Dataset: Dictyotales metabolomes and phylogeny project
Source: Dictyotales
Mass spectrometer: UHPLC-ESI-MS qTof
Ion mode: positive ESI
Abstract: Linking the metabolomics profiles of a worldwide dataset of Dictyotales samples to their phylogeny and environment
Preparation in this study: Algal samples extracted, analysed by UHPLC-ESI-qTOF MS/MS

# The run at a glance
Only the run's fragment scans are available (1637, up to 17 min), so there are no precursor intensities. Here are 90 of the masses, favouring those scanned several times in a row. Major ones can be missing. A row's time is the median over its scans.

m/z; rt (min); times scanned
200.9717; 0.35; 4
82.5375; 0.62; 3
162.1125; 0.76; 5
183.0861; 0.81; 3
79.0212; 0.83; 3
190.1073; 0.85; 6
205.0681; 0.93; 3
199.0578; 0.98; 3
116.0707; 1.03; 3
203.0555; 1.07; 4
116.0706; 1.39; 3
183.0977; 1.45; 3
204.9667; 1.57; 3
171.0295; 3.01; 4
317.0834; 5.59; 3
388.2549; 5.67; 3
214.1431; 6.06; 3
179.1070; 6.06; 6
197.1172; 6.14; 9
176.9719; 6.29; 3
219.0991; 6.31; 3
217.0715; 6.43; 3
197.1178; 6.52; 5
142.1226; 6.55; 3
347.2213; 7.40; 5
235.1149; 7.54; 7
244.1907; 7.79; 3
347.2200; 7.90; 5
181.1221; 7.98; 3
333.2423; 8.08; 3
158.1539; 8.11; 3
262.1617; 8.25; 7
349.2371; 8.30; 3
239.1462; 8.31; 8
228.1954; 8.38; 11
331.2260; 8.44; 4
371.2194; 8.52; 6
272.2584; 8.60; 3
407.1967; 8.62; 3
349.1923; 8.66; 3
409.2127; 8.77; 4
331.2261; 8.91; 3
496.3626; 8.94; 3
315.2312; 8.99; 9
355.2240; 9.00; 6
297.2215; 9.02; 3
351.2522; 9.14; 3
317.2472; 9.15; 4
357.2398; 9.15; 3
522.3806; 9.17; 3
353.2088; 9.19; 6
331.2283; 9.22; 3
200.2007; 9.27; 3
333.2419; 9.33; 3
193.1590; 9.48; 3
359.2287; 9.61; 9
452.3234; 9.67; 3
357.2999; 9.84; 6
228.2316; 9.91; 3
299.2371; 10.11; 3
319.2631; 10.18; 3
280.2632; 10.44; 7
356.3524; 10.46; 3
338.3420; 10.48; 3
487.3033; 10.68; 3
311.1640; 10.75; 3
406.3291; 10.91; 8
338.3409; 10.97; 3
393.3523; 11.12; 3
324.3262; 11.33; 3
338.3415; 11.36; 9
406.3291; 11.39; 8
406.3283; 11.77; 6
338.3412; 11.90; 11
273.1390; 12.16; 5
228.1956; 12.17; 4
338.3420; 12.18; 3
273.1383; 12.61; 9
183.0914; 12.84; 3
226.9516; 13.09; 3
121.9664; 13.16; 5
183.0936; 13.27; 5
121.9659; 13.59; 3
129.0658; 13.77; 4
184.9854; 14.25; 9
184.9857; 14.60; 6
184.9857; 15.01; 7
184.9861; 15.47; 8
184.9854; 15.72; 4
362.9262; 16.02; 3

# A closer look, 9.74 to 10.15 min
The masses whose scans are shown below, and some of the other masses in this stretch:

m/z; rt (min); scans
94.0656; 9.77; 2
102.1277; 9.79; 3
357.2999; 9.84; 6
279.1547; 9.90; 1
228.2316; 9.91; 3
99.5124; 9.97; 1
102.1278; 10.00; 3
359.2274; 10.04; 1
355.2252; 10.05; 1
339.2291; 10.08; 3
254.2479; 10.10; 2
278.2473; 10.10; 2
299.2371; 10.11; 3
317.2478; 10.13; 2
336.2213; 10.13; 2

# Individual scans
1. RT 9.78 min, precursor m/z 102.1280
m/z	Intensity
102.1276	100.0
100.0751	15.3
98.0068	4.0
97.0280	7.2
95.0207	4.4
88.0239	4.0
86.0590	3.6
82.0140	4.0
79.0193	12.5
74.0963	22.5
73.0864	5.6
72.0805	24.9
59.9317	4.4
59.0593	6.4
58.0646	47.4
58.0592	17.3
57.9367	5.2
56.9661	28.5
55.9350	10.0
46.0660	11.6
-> [M+H]+ of C6H15N; best candidate, uncertain: Triethylamine, CCN(CC)CC.

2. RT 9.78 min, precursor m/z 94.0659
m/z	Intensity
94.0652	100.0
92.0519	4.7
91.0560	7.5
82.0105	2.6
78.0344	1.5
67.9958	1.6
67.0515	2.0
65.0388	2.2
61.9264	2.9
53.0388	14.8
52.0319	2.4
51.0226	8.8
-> Small ions: 78.0344 C5H4N+, 65.0388 C5H5+, 53.0388 C4H5+, 51.0226 C4H3+.

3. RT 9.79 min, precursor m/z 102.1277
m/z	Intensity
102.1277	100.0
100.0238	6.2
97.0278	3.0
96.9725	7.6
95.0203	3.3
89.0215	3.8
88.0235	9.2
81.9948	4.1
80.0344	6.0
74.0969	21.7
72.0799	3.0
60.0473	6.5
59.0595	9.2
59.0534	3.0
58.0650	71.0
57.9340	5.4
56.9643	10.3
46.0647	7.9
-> [M+H]+ of C6H15N; best candidate, uncertain: Triethylamine, CCN(CC)CC. Confidence 0.63. Class: Organonitrogen compounds. This scan alone may not settle the call.
Ranked candidates for C6H15N [M+H]+: Triethylamine, CCN(CC)CC: 0.63 | something else: 0.37
Fragment ions: 46.0647 C2H8N+ (C4H8 lost) | 58.0650 C3H8N+ (C3H8 lost) | 72.0799 C4H10N+ (C2H6 lost) | 74.0969 C4H12N+ (C2H4 lost) | 102.1277 C6H16N+ precursor

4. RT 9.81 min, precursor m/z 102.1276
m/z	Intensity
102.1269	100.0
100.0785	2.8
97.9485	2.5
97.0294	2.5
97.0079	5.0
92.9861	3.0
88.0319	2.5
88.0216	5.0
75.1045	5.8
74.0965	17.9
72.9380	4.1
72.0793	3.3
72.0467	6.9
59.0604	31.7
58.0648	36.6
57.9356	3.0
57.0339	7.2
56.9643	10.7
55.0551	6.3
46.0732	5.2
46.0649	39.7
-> [M+H]+ of C6H15N; best candidate, uncertain: Triethylamine, CCN(CC)CC. Confidence 0.65. Class: Organonitrogen compounds.
Ranked candidates for C6H15N [M+H]+: Triethylamine, CCN(CC)CC: 0.65 | something else: 0.35
Fragment ions: 46.0649 C2H8N+ (C4H8 lost) | 55.0551 C4H7+ | 58.0648 C3H8N+ (C3H8 lost) | 74.0965 C4H12N+ (C2H4 lost) | 102.1269 C6H16N+ precursor

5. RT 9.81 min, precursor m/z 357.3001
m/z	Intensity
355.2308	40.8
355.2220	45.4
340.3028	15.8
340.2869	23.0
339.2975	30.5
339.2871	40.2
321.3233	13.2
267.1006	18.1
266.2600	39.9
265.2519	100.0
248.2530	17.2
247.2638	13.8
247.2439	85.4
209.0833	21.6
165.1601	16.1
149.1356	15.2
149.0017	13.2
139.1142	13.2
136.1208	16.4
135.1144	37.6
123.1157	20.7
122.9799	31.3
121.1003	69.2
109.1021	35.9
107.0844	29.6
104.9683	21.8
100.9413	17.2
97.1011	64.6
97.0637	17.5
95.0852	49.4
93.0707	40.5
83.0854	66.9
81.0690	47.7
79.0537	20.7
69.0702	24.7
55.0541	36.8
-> C21H41O4+; most likely C21H40O4 as [M+H]+. No structure assigned.

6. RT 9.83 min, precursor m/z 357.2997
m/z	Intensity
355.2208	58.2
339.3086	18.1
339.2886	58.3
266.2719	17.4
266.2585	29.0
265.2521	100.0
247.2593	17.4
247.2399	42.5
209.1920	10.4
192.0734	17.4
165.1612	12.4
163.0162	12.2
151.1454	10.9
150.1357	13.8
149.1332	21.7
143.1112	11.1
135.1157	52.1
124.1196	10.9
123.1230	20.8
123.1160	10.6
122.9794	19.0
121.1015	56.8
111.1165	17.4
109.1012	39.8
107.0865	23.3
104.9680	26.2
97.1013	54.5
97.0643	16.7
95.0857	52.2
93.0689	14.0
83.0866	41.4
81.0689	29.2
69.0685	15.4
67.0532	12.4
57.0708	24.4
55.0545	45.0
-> C21H41O4+; most likely C21H40O4 as [M+H]+. No structure assigned. This scan alone may not settle the call. Confidence 0.70.
Fragment ions: 55.0545 C4H7+ | 57.0708 C4H9+ | 81.0689 C6H9+ | 93.0689 C7H9+ | 95.0857 C7H11+ | 97.0643 C6H9O+ | 97.1013 C7H13+ | 109.1012 C8H13+ | 111.1165 C8H15+ | 121.1015 C9H13+ | 123.1160 C9H15+ | 149.1332 C11H17+ | 265.2521 C18H33O+ (C3H8O3 lost) | 339.2886 C21H39O3+ (H2O lost)

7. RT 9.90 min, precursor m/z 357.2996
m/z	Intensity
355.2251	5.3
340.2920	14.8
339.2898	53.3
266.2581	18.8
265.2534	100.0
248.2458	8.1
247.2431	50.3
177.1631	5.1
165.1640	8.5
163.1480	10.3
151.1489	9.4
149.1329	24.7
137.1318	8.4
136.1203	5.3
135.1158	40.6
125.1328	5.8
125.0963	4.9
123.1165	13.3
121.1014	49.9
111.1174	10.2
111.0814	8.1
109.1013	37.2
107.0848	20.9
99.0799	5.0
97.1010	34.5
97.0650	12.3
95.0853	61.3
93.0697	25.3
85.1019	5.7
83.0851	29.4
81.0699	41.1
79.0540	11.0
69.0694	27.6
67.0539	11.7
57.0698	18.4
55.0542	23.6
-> Lipid MG 18:1 (C21H40O4, [M+H]+), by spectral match. Class: monoacylglycerol.
Fragment ions: 55.0542 C4H7+ | 57.0698 C4H9+ | 67.0539 C5H7+ | 69.0694 C5H9+ | 79.0540 C6H7+ | 81.0699 C6H9+ | 83.0851 C6H11+ | 85.1019 C6H13+ | 93.0697 C7H9+ | 95.0853 C7H11+ | 97.0650 C6H9O+ | 97.1010 C7H13+ | 99.0799 C6H11O+ | 107.0848 C8H11+ | 109.1013 C8H13+ | 111.0814 C7H11O+ | 111.1174 C8H15+ | 121.1014 C9H13+ | 123.1165 C9H15+ | 125.0963 C8H13O+ | 125.1328 C9H17+ | 137.1318 C10H17+ | 149.1329 C11H17+ | 151.1489 C11H19+ | 163.1480 C12H19+ | 165.1640 C12H21+ | 177.1631 C13H21+ | 247.2431 C18H31+ | 265.2534 C18H33O+ (C3H8O3 lost) | 339.2898 C21H39O3+ (H2O lost)

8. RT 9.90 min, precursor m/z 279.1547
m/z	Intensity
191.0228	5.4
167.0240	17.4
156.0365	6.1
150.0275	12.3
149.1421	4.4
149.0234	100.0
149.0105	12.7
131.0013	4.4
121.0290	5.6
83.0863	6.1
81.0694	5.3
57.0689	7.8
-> Best ion formula, uncertain: C14H24NaO4+. This scan alone may not settle the call.

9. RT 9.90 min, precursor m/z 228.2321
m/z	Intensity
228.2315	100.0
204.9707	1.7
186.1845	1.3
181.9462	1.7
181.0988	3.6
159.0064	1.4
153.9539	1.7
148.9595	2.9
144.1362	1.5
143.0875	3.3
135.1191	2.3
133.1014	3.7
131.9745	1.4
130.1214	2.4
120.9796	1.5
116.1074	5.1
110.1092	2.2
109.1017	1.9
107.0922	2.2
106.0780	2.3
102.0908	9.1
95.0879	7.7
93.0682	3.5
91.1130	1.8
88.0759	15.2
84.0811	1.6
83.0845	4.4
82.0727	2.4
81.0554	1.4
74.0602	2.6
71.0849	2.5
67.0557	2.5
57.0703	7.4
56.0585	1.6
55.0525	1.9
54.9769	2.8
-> Tentatively Tetradecanamide, CCCCCCCCCCCCCC(N)=O or a related isomer (C14H29NO, [M+H]+).

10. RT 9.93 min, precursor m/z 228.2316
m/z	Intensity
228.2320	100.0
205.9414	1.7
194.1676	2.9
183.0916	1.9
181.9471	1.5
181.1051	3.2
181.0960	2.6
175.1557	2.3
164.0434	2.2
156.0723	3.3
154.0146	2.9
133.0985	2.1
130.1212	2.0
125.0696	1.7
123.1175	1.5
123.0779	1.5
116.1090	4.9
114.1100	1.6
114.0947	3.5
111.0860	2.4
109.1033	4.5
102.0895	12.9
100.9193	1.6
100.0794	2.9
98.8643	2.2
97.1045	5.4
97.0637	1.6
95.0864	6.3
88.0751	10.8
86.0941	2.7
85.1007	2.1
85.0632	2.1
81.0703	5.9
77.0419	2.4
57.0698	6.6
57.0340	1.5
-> Ion formula C14H30NO+; adduct and structure open.

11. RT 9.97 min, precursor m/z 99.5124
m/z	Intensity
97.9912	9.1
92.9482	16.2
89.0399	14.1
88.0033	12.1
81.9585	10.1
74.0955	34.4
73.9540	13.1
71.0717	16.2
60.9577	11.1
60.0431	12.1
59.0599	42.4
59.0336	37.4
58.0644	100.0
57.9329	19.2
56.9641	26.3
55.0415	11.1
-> No confident match or formula.

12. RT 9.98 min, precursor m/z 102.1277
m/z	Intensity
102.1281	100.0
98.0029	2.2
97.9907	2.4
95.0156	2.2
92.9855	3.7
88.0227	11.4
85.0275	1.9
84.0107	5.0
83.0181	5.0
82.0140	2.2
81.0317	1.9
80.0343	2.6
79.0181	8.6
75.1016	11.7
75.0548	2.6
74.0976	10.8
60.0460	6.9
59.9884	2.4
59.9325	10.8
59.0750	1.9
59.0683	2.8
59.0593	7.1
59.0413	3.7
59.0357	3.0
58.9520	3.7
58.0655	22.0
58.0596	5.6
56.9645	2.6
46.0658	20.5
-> C6H16N+; most likely C6H15N as [M+H]+. No structure assigned.

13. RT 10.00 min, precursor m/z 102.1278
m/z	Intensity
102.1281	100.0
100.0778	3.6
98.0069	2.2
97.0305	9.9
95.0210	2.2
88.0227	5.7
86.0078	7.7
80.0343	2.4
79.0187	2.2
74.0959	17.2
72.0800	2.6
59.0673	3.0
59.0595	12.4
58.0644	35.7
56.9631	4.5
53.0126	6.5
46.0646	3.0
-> [M+H]+ of C6H15N; best candidate, uncertain: Triethylamine, CCN(CC)CC. Confidence 0.64. Class: Organonitrogen compounds.
Ranked candidates for C6H15N [M+H]+: Triethylamine, CCN(CC)CC: 0.64 | something else: 0.36
Fragment ions: 46.0646 C2H8N+ (C4H8 lost) | 58.0644 C3H8N+ (C3H8 lost) | 72.0800 C4H10N+ (C2H6 lost) | 74.0959 C4H12N+ (C2H4 lost) | 102.1281 C6H16N+ precursor

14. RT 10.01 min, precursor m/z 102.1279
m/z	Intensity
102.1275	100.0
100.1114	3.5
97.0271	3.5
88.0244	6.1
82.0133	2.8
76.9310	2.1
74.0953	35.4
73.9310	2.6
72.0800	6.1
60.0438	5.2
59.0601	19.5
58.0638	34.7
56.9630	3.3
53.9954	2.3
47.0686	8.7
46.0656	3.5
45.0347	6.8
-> Ion formula C6H16N+; adduct and structure open. This scan alone may not settle the call.

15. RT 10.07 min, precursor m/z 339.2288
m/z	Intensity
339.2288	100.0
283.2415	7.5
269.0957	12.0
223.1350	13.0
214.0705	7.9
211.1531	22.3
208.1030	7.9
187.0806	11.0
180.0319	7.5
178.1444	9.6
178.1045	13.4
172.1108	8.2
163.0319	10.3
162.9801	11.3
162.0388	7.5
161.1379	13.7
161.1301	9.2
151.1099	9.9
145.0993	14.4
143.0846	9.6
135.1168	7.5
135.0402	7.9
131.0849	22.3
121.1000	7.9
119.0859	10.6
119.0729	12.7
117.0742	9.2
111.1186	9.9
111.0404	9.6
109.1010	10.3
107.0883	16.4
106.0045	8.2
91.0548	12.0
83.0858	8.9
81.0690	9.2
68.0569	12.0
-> Best ion formula, uncertain: C21H32NaO2+.

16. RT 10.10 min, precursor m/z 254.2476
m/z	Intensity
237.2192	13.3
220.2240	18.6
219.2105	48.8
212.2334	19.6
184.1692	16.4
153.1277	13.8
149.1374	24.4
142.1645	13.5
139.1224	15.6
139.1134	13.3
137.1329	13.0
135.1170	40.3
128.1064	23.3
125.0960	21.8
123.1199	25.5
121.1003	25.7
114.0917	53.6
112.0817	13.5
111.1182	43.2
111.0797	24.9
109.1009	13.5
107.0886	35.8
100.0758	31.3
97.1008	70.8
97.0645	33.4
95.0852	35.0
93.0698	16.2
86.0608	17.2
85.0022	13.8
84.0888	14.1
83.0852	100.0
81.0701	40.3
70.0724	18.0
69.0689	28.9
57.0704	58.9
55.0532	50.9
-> C16H32NO+; most likely C16H31NO as [M+H]+. No structure assigned. Confidence 0.72. Class: Fatty Acyls.
Fragment ions: 55.0532 C4H7+ | 57.0704 C4H9+ | 69.0689 C5H9+ | 81.0701 C6H9+ | 83.0852 C6H11+ | 86.0608 C4H8NO+ | 93.0698 C7H9+ | 95.0852 C7H11+ | 97.0645 C6H9O+ | 97.1008 C7H13+ | 100.0758 C5H10NO+ | 109.1009 C8H13+ | 111.0797 C7H11O+ | 114.0917 C6H12NO+ | 121.1003 C9H13+ | 125.0960 C8H13O+ | 128.1064 C7H14NO+ | 135.1170 C10H15+ | 137.1329 C10H17+ | 153.1277 C10H17O+ | 184.1692 C11H22NO+ (C5H10 lost) | 219.2105 C16H27+ (H2O + NH3 lost)

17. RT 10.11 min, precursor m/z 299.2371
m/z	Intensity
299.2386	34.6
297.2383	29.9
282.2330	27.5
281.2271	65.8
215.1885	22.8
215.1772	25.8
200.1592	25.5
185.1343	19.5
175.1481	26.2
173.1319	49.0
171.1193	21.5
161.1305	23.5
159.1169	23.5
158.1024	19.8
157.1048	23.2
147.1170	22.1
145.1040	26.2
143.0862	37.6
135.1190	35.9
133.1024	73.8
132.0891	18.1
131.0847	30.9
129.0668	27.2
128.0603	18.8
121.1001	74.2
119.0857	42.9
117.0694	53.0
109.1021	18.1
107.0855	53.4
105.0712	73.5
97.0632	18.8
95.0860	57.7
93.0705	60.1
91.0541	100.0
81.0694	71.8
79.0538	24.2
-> Ion formula C21H31O+; adduct and structure open. Confidence 0.99.
Fragment ions: 79.0538 C6H7+ | 81.0694 C6H9+ | 91.0541 C7H7+ | 93.0705 C7H9+ | 95.0860 C7H11+ | 107.0855 C8H11+ | 109.1021 C8H13+ | 117.0694 C9H9+ | 119.0857 C9H11+ | 131.0847 C10H11+ | 143.0862 C11H11+ | 147.1170 C11H15+ | 159.1169 C12H15+ | 173.1319 C13H17+ | 175.1481 C13H19+ | 281.2271 C21H29+ (H2O lost) | 299.2386 C21H31O+ precursor

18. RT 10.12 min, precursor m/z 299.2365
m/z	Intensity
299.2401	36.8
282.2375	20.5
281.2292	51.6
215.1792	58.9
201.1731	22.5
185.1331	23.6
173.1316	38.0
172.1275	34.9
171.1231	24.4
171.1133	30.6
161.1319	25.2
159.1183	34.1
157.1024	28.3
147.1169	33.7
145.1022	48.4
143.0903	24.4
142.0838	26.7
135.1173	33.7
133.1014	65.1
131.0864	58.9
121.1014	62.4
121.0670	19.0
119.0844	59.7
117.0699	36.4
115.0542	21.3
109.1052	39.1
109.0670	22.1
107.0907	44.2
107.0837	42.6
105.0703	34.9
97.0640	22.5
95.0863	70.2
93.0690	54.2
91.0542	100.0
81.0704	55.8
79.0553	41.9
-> Ion formula C21H31O+; adduct and structure open. Confidence 0.99.
Fragment ions: 81.0704 C6H9+ | 91.0542 C7H7+ | 93.0690 C7H9+ | 95.0863 C7H11+ | 97.0640 C6H9O+ | 105.0703 C8H9+ | 115.0542 C9H7+ | 117.0699 C9H9+ | 121.1014 C9H13+ | 131.0864 C10H11+ | 133.1014 C10H13+ | 135.1173 C10H15+ | 147.1169 C11H15+ | 161.1319 C12H17+ | 173.1316 C13H17+ | 185.1331 C14H17+ | 215.1792 C16H23+ (C5H8O lost)

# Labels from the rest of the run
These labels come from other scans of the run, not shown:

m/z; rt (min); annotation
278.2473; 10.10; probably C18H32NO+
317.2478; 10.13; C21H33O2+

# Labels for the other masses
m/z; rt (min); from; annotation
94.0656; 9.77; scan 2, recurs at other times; unlabelled (perhaps background, or a peak's tail)
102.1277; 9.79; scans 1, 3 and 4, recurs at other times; tentatively Triethylamine, C6H15N [M+H]+, usually a lab contaminant (perhaps background, or a peak's tail)
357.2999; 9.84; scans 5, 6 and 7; putatively MG 18:1, C21H40O4 [M+H]+
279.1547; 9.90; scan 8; tentatively C14H24NaO4+
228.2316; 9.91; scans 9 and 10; tentatively Tetradecanamide or an isomer, C14H29NO [M+H]+, usually a lab contaminant
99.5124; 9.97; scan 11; unlabelled
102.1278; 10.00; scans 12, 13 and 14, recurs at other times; tentatively Triethylamine, C6H15N [M+H]+, usually a lab contaminant (perhaps background, or a peak's tail)
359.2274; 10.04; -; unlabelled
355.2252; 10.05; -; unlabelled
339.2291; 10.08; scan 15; tentatively C21H32NaO2+
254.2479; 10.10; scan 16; probably C16H31NO [M+H]+
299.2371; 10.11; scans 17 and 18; C21H31O+
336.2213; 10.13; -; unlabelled